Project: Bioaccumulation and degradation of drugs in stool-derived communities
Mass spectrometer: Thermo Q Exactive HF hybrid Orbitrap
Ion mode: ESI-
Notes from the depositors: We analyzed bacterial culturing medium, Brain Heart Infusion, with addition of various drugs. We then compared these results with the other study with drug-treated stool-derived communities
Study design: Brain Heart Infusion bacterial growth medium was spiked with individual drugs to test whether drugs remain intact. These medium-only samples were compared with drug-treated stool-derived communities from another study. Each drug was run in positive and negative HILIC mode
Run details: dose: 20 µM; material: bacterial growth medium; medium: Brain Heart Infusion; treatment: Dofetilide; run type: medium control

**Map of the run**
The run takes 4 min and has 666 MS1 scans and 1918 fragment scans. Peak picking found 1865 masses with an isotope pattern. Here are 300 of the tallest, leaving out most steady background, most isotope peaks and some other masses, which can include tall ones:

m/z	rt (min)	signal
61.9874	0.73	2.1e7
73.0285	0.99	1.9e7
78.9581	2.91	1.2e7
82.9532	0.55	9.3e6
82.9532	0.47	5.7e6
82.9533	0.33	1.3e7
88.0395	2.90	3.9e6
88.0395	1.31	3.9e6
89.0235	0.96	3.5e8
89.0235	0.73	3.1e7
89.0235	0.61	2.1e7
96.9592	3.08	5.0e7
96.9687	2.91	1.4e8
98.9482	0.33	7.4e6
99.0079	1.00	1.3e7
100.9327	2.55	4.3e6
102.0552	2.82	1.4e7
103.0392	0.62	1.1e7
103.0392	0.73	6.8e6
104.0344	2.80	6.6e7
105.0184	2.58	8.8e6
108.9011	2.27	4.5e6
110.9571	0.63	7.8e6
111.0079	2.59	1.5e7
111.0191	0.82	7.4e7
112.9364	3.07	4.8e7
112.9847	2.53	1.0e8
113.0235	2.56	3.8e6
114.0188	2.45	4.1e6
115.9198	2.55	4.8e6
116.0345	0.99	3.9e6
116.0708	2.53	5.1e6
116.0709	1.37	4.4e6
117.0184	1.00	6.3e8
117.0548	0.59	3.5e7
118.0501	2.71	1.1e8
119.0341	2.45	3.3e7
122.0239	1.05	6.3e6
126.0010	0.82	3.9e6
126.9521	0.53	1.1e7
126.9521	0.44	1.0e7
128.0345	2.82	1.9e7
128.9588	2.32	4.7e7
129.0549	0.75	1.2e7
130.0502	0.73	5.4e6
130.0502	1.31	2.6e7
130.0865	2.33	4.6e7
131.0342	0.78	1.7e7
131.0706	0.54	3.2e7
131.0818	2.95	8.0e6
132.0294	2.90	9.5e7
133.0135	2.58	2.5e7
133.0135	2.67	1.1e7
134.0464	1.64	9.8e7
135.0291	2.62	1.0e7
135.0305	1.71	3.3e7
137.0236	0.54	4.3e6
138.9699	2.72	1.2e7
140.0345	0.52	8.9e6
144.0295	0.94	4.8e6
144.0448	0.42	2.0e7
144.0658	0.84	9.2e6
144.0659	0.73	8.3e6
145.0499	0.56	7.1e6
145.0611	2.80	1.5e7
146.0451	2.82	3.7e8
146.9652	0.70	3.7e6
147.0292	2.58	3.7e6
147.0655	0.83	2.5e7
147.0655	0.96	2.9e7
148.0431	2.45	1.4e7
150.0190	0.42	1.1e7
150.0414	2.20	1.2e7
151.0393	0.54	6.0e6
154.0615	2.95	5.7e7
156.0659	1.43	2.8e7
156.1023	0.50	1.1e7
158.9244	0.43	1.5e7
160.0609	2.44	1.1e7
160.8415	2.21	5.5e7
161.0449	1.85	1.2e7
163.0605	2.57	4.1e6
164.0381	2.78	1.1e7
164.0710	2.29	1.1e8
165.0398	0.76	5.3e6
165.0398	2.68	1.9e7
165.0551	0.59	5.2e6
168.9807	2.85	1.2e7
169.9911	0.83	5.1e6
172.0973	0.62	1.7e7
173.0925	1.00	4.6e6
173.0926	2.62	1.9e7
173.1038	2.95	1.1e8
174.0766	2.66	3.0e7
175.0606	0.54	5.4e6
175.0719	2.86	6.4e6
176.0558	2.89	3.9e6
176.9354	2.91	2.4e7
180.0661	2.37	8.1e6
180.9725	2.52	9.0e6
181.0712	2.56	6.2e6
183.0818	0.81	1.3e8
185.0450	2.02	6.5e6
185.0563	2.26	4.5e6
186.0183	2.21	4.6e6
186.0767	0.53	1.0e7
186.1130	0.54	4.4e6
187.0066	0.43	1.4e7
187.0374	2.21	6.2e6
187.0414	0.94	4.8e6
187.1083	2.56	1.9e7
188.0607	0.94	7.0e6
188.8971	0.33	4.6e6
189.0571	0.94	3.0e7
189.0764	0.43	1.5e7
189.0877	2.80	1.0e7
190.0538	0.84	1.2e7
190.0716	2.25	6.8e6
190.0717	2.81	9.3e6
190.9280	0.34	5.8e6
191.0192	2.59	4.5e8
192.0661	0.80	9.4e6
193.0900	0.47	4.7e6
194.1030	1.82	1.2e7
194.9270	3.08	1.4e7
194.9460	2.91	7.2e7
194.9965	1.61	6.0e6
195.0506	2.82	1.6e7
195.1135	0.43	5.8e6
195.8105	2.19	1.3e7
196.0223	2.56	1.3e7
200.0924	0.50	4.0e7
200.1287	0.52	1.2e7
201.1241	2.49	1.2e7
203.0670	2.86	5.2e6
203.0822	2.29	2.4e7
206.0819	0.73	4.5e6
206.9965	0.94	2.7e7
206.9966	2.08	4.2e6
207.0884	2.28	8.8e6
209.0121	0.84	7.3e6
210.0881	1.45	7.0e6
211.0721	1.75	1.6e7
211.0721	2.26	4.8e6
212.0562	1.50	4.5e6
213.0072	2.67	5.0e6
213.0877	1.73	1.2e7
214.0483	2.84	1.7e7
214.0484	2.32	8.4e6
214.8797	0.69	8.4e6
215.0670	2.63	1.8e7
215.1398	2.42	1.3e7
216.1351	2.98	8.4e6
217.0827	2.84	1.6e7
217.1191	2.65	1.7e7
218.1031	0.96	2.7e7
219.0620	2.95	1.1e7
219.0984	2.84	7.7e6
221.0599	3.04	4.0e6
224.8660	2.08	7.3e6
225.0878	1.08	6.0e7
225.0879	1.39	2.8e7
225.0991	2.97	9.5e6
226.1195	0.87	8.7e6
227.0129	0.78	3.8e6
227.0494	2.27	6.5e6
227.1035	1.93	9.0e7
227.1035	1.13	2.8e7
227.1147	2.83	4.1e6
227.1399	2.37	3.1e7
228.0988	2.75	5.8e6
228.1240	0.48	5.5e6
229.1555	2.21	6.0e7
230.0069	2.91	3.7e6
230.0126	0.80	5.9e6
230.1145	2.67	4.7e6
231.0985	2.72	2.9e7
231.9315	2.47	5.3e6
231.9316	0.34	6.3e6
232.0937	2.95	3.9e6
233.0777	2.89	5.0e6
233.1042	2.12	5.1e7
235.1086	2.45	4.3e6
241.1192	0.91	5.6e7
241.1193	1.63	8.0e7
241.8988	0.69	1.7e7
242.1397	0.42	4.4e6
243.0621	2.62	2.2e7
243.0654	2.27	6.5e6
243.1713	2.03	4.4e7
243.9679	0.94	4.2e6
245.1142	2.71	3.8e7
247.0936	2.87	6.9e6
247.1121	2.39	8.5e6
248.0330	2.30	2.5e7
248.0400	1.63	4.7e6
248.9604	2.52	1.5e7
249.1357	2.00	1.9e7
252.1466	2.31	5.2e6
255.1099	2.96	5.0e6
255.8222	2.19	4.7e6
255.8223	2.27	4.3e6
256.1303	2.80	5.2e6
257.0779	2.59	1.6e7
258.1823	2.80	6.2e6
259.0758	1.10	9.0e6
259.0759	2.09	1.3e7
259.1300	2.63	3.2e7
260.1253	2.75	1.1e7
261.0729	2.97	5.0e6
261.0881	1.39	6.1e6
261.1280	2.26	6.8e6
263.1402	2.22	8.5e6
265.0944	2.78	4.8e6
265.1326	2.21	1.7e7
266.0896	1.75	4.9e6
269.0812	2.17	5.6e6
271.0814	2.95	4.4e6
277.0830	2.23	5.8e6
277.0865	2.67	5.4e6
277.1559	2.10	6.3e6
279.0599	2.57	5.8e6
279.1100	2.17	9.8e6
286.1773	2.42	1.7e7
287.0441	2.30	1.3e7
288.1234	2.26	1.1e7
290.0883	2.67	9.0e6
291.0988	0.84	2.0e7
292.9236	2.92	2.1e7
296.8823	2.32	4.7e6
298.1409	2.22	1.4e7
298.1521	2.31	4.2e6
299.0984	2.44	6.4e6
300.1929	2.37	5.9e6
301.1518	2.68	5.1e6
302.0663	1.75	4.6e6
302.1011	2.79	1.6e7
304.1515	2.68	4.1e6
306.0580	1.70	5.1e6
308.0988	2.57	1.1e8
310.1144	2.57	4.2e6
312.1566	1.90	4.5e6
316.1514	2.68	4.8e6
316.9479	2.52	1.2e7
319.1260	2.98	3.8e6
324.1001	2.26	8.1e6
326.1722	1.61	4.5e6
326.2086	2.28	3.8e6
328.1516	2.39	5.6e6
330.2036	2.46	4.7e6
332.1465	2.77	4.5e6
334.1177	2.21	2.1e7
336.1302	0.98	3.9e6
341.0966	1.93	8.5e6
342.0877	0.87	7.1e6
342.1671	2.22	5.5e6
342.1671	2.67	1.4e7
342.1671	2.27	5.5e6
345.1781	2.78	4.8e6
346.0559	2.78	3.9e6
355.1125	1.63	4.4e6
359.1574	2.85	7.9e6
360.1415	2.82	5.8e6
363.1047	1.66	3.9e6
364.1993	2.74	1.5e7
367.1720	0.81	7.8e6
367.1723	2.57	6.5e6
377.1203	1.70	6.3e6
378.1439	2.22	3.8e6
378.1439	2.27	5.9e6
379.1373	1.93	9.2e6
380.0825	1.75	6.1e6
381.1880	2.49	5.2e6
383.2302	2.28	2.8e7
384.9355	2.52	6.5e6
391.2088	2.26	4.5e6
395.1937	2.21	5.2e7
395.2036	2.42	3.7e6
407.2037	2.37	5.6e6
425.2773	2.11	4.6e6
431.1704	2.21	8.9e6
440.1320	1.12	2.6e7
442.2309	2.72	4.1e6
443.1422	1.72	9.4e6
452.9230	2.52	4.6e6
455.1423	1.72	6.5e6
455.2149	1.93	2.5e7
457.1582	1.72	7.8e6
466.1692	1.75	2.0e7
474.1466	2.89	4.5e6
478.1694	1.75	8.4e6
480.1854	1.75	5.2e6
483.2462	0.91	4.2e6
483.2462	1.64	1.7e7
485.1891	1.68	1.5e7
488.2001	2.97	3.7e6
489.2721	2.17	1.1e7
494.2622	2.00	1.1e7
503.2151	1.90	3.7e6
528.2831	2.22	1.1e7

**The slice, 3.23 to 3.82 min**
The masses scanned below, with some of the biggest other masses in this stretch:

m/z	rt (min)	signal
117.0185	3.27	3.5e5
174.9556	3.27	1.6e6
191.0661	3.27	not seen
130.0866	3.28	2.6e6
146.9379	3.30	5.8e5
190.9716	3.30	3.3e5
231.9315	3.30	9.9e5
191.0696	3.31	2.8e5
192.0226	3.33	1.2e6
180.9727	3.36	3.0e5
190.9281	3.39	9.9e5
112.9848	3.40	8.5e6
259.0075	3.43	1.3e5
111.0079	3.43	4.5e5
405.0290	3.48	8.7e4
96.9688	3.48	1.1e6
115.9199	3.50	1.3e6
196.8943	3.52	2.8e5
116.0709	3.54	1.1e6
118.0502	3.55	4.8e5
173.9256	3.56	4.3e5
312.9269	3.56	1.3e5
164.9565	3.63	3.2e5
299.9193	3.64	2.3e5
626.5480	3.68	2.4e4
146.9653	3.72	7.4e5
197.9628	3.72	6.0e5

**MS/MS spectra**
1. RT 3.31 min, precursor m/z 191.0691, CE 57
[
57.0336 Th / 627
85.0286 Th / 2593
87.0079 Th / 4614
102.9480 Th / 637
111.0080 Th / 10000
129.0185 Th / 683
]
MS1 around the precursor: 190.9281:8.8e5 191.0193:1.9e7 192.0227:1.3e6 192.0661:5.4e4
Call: Ion formula probably C6H11N2O5-. The spectrum may be mixed.
Peak assignments: 57.0336 = C3H5O-; 85.0286 = C4H5O2-; 87.0079 = C3H3O3-; 111.0080 = C5H3O3-; 129.0185 = C5H5O4- loss of CH6N2O

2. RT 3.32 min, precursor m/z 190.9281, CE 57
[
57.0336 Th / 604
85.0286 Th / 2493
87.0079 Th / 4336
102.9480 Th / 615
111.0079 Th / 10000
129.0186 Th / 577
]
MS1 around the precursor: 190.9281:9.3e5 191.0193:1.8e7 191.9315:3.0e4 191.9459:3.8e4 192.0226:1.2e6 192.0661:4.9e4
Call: Reads as inorganic or metal-containing ion. A better scan would help confirm this. The spectrum may be mixed.

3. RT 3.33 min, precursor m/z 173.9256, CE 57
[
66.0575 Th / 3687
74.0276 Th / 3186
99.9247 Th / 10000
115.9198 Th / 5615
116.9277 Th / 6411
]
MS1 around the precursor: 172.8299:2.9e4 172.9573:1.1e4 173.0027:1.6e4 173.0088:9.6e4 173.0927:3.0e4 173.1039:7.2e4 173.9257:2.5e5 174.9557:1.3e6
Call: Reads as inorganic or metal-containing ion.

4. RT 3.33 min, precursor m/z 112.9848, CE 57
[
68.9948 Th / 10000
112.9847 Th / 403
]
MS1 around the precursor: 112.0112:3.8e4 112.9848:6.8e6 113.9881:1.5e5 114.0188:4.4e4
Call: [M-H]- of C2HF3O2, probably Trifluoroacetic acid, O=C(O)C(F)(F)F. Likely class: Carboxylic acids and derivatives. A better scan would help confirm this.
Ranked candidates for C2HF3O2 [M-H]-: Trifluoroacetic acid, O=C(O)C(F)(F)F 0.77; none of these 0.23
Peak assignments: 68.9948 = CF3- loss of CO2; 112.9847 = C2F3O2- (precursor)

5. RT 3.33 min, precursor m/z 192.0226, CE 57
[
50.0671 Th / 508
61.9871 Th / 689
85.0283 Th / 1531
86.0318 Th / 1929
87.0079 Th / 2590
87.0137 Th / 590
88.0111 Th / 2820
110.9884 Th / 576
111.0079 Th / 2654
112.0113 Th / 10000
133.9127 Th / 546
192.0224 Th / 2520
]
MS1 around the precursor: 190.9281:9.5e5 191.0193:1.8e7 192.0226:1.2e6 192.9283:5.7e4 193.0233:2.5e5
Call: The ion is C6H7O7-. The selected precursor is its M+1 isotope peak.

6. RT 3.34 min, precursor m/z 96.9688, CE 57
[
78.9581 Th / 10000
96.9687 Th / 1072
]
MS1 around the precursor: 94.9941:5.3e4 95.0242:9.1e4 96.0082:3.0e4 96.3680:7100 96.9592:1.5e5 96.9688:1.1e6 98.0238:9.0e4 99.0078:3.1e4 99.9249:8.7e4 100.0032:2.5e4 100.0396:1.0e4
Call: Ion formula probably CH2ClO3-. A better scan would help confirm this.
Peak assignments: 78.9581 = CClO2- loss of H2O; 96.9687 = CH2ClO3- (precursor)

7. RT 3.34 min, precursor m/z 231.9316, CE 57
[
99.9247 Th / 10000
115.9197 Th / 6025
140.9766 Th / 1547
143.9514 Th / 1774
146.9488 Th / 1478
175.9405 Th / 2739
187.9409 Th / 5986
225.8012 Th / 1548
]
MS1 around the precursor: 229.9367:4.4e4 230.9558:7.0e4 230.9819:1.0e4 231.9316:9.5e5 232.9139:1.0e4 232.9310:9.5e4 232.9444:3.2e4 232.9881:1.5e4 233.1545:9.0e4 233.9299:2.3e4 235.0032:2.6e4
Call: Reads as inorganic or metal-containing ion.

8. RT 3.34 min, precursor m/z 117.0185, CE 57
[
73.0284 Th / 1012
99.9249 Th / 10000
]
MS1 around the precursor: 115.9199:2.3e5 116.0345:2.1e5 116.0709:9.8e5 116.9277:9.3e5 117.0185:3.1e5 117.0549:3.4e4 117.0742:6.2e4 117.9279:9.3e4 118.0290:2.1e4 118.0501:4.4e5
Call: The ion is C4H5O4-. The spectrum may be mixed.

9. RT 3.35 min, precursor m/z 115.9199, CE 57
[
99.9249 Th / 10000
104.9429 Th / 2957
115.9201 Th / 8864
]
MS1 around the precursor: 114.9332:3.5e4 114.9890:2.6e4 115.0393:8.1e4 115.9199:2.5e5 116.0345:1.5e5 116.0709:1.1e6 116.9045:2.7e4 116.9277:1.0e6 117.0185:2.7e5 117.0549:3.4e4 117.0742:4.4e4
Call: Reads as inorganic or metal-containing ion. A better scan would help confirm this. The spectrum may be mixed.

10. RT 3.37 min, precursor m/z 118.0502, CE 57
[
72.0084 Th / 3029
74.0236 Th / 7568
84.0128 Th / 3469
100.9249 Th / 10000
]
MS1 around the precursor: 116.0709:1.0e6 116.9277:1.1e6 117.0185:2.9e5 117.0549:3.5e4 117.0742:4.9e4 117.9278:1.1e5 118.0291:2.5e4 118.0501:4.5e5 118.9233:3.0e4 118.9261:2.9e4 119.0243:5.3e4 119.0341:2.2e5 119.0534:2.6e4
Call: Ion formula probably C4H8NO3-.

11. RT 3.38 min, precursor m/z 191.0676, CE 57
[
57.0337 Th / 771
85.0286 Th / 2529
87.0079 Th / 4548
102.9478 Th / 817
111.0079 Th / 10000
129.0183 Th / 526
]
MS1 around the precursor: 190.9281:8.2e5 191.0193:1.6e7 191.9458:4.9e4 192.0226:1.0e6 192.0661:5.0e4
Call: Ion formula probably C6H11N2O5-. The spectrum may be mixed.
Peak assignments: 57.0337 = C3H5O-; 85.0286 = C4H5O2-; 87.0079 = C3H3O3-; 111.0079 = C5H3O3-; 129.0183 = C5H5O4- loss of CH6N2O

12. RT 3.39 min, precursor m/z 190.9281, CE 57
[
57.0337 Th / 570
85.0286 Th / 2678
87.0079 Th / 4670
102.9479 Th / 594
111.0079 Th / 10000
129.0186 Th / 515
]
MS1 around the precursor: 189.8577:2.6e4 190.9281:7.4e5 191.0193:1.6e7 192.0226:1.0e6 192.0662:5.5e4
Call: Reads as inorganic or metal-containing ion. A better scan would help confirm this. The spectrum may be mixed.

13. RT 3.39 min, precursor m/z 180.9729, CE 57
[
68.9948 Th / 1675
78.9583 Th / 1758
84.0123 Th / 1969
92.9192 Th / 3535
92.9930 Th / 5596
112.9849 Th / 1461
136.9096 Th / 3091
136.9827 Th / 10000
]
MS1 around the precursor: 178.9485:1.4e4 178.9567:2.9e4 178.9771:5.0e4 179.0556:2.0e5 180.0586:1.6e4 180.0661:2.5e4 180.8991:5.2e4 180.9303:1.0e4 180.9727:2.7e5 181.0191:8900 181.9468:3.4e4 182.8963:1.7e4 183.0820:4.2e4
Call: Reads as inorganic or metal-containing ion.

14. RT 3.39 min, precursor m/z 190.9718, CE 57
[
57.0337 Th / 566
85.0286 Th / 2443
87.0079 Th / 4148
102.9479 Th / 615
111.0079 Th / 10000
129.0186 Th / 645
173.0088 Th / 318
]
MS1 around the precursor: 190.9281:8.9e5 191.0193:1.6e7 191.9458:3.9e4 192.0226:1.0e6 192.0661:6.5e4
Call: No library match. No formula scored well. The spectrum may be mixed.

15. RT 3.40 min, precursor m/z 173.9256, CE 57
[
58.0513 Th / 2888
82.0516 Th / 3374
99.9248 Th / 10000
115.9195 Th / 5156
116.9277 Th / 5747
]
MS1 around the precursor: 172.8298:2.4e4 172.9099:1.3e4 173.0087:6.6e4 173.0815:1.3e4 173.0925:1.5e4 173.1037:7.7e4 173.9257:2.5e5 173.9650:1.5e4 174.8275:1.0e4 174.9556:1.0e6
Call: Reads as inorganic or metal-containing ion.

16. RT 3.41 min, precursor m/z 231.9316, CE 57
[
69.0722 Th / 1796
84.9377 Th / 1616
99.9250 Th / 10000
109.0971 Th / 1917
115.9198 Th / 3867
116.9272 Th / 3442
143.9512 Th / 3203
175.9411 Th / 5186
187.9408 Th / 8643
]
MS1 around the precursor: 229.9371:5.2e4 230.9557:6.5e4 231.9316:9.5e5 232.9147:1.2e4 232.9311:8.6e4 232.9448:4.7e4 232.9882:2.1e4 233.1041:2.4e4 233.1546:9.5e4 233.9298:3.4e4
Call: Reads as inorganic or metal-containing ion.

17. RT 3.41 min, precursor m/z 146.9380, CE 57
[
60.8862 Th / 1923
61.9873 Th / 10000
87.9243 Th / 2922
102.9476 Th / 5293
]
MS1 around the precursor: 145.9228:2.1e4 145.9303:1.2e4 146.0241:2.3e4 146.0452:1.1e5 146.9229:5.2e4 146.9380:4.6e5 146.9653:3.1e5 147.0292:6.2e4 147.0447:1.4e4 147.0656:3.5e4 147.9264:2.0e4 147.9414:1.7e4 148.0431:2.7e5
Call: Reads as inorganic or metal-containing ion. The spectrum may be mixed.

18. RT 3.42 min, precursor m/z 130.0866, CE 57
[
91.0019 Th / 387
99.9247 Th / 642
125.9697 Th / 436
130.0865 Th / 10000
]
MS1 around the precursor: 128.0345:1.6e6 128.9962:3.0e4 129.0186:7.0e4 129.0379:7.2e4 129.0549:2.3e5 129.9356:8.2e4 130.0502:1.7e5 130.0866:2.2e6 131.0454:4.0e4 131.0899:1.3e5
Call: Ion formula probably C6H12NO2-.

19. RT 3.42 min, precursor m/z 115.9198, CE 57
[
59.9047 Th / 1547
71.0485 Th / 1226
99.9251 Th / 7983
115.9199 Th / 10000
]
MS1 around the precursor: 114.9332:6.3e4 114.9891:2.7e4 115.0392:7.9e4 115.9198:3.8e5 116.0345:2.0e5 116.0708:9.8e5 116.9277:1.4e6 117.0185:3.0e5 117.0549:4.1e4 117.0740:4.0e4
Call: Reads as inorganic or metal-containing ion. A better scan would help confirm this. The spectrum may be mixed.

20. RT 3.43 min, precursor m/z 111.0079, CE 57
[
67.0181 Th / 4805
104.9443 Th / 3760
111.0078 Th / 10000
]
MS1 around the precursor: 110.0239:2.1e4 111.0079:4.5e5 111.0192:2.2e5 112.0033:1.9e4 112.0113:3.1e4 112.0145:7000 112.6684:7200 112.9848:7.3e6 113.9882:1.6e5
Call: C5H3O3-; most likely C5H4O3 as [M-H]-. No structure assigned. A better scan would help confirm this.
Ranked candidates for C5H4O3 [M-H]-: 3-Furoic acid, O=C(O)c1ccoc1 0.29; 2-Furoic acid, O=C(O)c1ccco1 0.06; 4-hydroxy-5-methylidenefuran-2-one, C=C1OC(=O)C=C1O 0.03; Itaconic anhydride, C=C1CC(=O)OC1=O 0.03; none of these 0.59
Peak assignments: 67.0181 = C4H3O- loss of CO2; 111.0078 = C5H3O3- (precursor)

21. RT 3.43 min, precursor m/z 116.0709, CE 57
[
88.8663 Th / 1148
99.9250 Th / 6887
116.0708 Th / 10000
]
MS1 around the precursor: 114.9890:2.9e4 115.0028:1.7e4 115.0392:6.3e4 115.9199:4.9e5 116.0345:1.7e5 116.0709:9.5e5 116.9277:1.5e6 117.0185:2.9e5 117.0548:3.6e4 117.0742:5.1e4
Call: Ion formula probably C5H10NO2-. A better scan would help confirm this.

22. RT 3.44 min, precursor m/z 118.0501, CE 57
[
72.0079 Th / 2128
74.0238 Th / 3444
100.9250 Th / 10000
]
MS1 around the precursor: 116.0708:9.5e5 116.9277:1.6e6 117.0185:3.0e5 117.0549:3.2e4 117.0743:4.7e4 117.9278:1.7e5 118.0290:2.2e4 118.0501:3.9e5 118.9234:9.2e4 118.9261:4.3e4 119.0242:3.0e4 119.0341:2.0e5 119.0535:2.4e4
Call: The ion is C4H8NO3-.

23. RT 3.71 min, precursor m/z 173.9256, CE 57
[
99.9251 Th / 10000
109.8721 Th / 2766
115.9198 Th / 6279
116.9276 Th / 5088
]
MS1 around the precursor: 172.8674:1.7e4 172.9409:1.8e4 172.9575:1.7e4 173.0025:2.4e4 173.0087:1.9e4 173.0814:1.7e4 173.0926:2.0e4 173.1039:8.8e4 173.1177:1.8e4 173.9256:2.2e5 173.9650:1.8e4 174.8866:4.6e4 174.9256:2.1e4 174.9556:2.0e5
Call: Reads as metal adduct ion.

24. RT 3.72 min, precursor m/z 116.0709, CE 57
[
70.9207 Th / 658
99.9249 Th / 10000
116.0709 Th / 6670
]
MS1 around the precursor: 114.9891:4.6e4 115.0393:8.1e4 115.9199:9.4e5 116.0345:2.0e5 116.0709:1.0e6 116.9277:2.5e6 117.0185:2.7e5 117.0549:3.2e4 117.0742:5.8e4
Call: The ion is C5H10NO2-. A better scan would help confirm this. The spectrum may be mixed.

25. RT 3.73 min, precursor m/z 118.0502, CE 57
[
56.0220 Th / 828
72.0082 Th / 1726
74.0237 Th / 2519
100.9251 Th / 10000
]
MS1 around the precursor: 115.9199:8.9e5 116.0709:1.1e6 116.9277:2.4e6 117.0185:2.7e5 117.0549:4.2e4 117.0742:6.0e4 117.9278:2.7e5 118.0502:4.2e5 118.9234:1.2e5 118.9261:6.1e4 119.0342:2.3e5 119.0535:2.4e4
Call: The ion is C4H8NO3-.

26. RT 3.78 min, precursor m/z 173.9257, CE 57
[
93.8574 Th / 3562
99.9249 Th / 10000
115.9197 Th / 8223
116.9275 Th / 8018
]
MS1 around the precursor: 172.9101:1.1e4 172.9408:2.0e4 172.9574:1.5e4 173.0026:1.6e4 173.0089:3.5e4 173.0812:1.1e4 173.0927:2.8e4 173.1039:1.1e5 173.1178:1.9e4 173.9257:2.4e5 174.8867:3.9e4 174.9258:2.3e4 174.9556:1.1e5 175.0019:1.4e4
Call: Reads as metal adduct ion.

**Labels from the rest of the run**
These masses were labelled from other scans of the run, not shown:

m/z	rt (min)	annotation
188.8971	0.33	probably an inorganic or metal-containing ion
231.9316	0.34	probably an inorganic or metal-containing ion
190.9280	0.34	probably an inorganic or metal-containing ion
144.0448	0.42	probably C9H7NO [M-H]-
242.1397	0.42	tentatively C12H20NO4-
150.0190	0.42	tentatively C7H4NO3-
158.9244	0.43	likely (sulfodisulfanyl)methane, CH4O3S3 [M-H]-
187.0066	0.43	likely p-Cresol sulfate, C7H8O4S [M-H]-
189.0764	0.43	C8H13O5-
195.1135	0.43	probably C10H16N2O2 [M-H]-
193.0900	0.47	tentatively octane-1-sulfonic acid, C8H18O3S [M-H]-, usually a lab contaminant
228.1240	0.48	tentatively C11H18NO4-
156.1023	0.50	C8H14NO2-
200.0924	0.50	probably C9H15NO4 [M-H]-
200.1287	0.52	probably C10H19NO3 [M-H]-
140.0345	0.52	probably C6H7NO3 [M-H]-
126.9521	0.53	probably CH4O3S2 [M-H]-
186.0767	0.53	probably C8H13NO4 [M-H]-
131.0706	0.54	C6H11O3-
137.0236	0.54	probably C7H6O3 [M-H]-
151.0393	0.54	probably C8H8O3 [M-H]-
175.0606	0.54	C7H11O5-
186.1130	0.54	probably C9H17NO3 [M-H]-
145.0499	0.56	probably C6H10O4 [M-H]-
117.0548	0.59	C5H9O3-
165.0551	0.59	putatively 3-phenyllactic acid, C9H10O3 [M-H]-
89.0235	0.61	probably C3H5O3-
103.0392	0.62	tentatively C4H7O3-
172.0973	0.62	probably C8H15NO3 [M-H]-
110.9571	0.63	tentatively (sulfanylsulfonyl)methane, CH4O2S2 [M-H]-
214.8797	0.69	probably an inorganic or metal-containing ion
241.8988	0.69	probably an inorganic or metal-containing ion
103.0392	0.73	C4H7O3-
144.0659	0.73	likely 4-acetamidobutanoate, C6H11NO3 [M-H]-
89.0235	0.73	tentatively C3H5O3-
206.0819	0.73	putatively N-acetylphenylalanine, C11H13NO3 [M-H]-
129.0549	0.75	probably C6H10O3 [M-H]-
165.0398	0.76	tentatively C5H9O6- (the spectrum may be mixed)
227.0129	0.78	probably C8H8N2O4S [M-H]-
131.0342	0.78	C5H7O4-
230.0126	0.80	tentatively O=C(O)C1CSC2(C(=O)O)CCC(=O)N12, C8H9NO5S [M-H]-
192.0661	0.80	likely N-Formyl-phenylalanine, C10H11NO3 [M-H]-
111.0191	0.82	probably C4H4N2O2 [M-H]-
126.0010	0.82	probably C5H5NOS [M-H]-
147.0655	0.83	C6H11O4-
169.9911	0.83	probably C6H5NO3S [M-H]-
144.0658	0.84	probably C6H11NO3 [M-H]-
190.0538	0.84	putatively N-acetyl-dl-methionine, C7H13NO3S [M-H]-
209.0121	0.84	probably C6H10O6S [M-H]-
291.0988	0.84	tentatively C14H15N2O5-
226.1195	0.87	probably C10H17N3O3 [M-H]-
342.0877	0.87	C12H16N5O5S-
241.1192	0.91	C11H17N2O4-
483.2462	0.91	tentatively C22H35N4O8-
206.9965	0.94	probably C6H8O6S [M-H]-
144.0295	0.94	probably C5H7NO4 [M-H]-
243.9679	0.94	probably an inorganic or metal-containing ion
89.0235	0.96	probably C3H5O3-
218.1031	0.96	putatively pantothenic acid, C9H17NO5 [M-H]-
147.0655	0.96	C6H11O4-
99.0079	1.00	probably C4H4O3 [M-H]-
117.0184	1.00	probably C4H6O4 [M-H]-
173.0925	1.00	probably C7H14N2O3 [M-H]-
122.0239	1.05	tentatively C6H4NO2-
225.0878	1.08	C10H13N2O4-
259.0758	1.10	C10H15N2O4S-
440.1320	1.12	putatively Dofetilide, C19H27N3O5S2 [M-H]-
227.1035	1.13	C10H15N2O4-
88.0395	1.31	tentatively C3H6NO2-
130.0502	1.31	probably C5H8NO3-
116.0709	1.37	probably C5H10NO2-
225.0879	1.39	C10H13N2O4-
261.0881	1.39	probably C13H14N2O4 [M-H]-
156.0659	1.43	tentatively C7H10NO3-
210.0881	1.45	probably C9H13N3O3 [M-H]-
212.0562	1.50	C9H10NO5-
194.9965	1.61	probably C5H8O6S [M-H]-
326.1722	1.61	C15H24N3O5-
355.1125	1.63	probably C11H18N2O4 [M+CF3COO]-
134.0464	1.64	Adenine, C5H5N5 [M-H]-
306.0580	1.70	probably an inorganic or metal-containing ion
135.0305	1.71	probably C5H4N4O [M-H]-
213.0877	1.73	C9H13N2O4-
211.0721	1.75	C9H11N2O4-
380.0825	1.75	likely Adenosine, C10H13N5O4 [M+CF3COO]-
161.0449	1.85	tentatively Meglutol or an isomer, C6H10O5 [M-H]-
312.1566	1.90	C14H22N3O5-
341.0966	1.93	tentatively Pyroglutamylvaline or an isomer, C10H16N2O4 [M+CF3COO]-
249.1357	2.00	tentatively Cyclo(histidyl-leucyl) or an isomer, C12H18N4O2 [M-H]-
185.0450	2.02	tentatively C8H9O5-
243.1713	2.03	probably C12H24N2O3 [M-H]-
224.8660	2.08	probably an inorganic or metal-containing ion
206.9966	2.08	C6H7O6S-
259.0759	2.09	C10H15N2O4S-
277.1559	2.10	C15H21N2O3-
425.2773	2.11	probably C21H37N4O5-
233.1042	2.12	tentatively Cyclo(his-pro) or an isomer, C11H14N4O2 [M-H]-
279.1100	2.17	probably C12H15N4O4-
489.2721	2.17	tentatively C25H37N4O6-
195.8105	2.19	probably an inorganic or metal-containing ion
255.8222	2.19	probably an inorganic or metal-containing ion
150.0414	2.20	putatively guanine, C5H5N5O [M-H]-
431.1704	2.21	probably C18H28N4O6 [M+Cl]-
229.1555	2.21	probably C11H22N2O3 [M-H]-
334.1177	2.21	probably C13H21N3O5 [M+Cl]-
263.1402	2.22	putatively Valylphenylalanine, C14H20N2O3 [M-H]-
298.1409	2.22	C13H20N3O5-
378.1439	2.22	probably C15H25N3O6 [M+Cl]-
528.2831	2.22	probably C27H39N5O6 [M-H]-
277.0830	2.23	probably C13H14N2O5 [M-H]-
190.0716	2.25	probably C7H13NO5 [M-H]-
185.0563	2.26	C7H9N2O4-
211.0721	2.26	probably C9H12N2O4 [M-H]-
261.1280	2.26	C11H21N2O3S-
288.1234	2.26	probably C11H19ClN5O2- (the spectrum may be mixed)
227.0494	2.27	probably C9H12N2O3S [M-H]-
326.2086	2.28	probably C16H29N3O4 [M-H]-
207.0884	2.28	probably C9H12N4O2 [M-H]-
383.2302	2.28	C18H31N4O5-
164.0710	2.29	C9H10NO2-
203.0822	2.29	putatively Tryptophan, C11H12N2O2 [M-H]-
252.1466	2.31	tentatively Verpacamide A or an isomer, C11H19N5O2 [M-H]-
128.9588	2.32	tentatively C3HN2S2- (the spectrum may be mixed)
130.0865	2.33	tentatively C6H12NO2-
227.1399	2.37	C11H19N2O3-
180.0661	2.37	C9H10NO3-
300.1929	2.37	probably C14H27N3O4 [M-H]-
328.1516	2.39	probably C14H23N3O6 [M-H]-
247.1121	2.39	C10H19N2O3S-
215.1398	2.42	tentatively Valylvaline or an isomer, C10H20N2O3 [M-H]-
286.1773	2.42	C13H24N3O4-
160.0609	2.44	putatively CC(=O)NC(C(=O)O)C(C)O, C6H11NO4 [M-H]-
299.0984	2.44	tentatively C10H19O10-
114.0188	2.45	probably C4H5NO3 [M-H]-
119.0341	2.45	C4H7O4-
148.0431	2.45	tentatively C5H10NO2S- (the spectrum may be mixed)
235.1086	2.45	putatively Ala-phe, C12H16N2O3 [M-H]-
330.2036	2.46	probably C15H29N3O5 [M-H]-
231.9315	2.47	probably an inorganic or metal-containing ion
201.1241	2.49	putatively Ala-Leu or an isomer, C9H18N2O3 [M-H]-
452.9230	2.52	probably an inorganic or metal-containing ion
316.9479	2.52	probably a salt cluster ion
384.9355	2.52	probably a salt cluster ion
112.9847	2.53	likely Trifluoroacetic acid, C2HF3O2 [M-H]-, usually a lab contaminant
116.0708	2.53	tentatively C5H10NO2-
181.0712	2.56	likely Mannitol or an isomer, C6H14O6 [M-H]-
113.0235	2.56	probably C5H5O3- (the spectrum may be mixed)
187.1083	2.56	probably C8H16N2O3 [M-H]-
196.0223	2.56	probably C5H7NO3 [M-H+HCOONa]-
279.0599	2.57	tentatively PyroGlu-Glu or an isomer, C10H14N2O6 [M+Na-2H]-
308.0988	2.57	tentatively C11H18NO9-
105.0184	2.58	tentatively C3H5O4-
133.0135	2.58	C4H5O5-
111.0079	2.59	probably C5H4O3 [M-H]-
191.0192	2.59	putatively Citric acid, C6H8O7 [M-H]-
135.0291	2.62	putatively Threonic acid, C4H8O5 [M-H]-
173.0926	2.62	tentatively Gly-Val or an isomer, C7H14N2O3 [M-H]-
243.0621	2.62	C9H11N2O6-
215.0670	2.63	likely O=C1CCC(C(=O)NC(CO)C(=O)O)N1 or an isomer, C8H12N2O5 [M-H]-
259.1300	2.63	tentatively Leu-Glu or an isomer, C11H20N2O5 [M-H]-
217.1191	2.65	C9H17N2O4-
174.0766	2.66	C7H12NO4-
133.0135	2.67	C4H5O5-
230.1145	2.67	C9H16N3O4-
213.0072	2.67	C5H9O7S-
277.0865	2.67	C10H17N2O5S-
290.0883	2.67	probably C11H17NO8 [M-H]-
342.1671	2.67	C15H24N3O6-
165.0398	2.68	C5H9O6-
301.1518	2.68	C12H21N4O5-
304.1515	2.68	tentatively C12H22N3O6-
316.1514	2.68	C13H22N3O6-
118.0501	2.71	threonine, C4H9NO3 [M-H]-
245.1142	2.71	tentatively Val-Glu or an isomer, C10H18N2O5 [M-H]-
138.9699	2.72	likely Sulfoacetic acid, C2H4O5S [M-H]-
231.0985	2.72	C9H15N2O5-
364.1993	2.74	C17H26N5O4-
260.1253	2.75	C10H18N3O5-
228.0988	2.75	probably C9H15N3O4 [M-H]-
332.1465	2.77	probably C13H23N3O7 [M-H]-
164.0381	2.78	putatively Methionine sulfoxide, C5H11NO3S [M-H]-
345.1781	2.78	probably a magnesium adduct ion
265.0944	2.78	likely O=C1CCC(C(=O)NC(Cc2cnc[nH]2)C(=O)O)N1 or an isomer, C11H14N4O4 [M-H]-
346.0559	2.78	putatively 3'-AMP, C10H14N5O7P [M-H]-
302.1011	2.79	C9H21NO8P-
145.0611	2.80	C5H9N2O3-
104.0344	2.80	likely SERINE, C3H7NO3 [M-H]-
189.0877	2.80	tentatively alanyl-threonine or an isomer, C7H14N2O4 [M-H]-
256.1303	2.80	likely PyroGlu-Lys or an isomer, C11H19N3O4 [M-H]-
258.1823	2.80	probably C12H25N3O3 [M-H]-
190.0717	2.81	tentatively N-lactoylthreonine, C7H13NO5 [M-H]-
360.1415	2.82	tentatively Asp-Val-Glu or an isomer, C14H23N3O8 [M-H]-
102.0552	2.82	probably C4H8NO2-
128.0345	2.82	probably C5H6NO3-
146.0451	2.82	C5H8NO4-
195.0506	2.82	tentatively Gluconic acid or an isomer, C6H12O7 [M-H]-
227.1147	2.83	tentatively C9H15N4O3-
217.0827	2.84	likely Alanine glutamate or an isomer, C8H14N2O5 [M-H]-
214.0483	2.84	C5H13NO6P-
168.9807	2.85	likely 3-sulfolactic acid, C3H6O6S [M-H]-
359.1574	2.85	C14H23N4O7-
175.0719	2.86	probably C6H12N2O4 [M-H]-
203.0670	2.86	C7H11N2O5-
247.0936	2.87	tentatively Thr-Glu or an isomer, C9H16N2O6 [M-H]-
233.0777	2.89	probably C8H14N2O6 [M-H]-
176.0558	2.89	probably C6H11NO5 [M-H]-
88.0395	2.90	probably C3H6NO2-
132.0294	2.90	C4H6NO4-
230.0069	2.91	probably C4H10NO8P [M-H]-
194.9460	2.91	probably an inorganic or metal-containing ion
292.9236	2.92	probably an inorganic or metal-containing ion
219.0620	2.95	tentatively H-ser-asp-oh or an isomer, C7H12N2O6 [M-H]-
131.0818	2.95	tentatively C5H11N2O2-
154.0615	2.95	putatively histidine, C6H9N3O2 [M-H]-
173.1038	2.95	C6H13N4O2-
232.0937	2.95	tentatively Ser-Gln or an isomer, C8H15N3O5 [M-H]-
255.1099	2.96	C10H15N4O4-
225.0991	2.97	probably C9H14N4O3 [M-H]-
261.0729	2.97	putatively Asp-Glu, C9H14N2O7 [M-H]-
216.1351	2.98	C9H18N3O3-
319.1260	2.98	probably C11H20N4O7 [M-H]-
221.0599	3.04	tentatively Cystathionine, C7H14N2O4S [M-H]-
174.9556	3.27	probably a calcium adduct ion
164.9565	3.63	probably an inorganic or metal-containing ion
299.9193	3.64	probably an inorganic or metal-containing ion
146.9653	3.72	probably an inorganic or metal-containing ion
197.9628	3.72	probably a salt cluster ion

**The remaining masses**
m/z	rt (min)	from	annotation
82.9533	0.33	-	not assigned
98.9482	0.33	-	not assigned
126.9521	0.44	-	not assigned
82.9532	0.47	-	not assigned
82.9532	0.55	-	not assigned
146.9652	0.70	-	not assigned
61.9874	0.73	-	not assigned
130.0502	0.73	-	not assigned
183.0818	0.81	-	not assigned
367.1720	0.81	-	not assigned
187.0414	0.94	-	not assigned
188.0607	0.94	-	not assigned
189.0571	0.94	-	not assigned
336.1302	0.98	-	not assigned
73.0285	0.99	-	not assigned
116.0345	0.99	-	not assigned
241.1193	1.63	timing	probably [M-H]- of the molecule that gives 355.1125 (C11H18N2O4)
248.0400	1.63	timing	probably [M+CF3COO]- of the molecule that gives 134.0464 (Adenine)
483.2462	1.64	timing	probably [2M-H]- of the molecule that gives 355.1125 (C11H18N2O4)
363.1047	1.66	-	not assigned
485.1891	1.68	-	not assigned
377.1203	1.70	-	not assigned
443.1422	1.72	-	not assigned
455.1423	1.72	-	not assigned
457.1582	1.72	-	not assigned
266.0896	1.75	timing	probably [M-H]- of the molecule that gives 380.0825 (likely Adenosine)
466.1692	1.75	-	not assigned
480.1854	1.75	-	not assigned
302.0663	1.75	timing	probably [M+Cl]- of the molecule that gives 380.0825 (likely Adenosine)
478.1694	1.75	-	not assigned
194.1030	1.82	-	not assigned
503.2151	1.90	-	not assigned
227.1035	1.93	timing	probably [M-H]- of the molecule that gives 341.0966 (tentatively Pyroglutamylvaline or an isomer)
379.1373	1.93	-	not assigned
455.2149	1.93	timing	probably [2M-H]- of the molecule that gives 341.0966 (tentatively Pyroglutamylvaline or an isomer)
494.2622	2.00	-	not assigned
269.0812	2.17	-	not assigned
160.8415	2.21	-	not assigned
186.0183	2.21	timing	probably [M+Cl]- of the molecule that gives 150.0414 (putatively guanine)
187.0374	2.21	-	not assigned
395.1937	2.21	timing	probably [M-H]- of the molecule that gives 431.1704 (C18H28N4O6)
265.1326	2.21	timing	probably [M+Cl]- of the molecule that gives 229.1555 (C11H22N2O3)
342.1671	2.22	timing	probably [M-H]- of the molecule that gives 378.1439 (C15H25N3O6)
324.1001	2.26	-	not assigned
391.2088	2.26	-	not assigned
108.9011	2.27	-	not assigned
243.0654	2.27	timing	probably [M+Cl]- of the molecule that gives 207.0884 (C9H12N4O2)
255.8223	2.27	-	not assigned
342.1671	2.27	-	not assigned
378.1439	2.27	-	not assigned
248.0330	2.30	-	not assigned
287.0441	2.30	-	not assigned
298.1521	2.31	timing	probably [M+HCOO]- of the molecule that gives 252.1466 (tentatively Verpacamide A or an isomer)
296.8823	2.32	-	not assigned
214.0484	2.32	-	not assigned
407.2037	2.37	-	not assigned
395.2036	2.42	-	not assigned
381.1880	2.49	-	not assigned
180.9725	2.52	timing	probably [M-H+HCOONa]- of the molecule that gives 112.9847 (likely Trifluoroacetic acid), usually a lab contaminant
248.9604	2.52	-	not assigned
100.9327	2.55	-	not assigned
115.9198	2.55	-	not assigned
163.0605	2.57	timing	probably [M-H-H2O]- of the molecule that gives 181.0712 (likely Mannitol or an isomer)
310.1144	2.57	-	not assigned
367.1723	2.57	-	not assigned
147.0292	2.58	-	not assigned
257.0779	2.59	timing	probably [M-H]- of the molecule that gives 279.0599 (tentatively PyroGlu-Glu or an isomer)
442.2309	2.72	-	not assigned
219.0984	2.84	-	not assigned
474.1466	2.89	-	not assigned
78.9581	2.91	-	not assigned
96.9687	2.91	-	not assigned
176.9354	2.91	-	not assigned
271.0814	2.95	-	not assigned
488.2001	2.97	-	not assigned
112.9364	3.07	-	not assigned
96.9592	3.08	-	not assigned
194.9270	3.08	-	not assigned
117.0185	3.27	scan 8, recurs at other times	probably C4H5O4- (the spectrum may be mixed) (perhaps background, or a peak's tail)
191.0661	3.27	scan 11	tentatively C6H11N2O5- (the spectrum may be mixed) (not in the survey scan, so doubtful)
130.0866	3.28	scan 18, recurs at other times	tentatively C6H12NO2- (perhaps background, or a peak's tail)
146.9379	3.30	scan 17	probably an inorganic or metal-containing ion
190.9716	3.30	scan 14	not assigned
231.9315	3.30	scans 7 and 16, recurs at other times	probably an inorganic or metal-containing ion (perhaps background, or a peak's tail)
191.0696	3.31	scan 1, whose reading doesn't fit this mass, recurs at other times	not assigned (perhaps background, or a peak's tail)
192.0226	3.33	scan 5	perhaps an isotope peak of C6H7O7-
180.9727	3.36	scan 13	probably an inorganic or metal-containing ion
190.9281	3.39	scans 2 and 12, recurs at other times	probably an inorganic or metal-containing ion (perhaps background, or a peak's tail)
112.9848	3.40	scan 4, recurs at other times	likely Trifluoroacetic acid, C2HF3O2 [M-H]-, usually a lab contaminant (perhaps background, or a peak's tail)
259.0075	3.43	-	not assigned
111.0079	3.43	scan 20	probably C5H4O3 [M-H]-
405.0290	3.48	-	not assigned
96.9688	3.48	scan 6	tentatively CH2ClO3-
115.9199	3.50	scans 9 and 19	probably an inorganic or metal-containing ion
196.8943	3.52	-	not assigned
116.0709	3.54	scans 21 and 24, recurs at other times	tentatively C5H10NO2- (perhaps background, or a peak's tail)
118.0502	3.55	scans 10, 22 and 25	tentatively C4H8NO3-
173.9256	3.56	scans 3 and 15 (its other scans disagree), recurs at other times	probably an inorganic or metal-containing ion (perhaps background, or a peak's tail)
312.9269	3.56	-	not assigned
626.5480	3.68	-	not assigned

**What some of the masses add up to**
- At 1.63 min, 3 masses probably come from one molecule, C11H18N2O4: 355.1125 [M+CF3COO]-, 241.1193 [M-H]- and 483.2462 [2M-H]-.
- At 1.64 min, 2 masses probably come from one molecule, Adenine (C5H5N5): 134.0464 [M-H]- and 248.0400 [M+CF3COO]-.
- At 1.75 min, 3 masses probably come from one molecule, likely Adenosine (C10H13N5O4): 380.0825 [M+CF3COO]-, 266.0896 [M-H]- and 302.0663 [M+Cl]-.
- At 1.93 min, 3 masses probably come from one molecule, tentatively Pyroglutamylvaline or an isomer (C10H16N2O4): 341.0966 [M+CF3COO]-, 227.1035 [M-H]- and 455.2149 [2M-H]-.
- At 2.20 min, 2 masses probably come from one molecule, putatively guanine (C5H5N5O): 150.0414 [M-H]- and 186.0183 [M+Cl]-.
- At 2.21 min, 2 masses probably come from one molecule, C18H28N4O6: 431.1704 [M+Cl]- and 395.1937 [M-H]-.
- At 2.21 min, 2 masses probably come from one molecule, C11H22N2O3: 229.1555 [M-H]- and 265.1326 [M+Cl]-.
- At 2.22 min, 2 masses probably come from one molecule, C15H25N3O6: 378.1439 [M+Cl]- and 342.1671 [M-H]-.
- At 2.28 min, 2 masses probably come from one molecule, C9H12N4O2: 207.0884 [M-H]- and 243.0654 [M+Cl]-.
- At 2.31 min, 2 masses probably come from one molecule, tentatively Verpacamide A or an isomer (C11H19N5O2): 252.1466 [M-H]- and 298.1521 [M+HCOO]-.
- At 2.53 min, 2 masses probably come from one molecule, likely Trifluoroacetic acid (C2HF3O2), usually a lab contaminant: 112.9847 [M-H]- and 180.9725 [M-H+HCOONa]-.
- At 2.56 min, 2 masses probably come from one molecule, likely Mannitol or an isomer (C6H14O6): 181.0712 [M-H]- and 163.0605 [M-H-H2O]-.
- At 2.57 min, 2 masses probably come from one molecule, tentatively PyroGlu-Glu or an isomer (C10H14N2O6): 279.0599 [M+Na-2H]- and 257.0779 [M-H]-.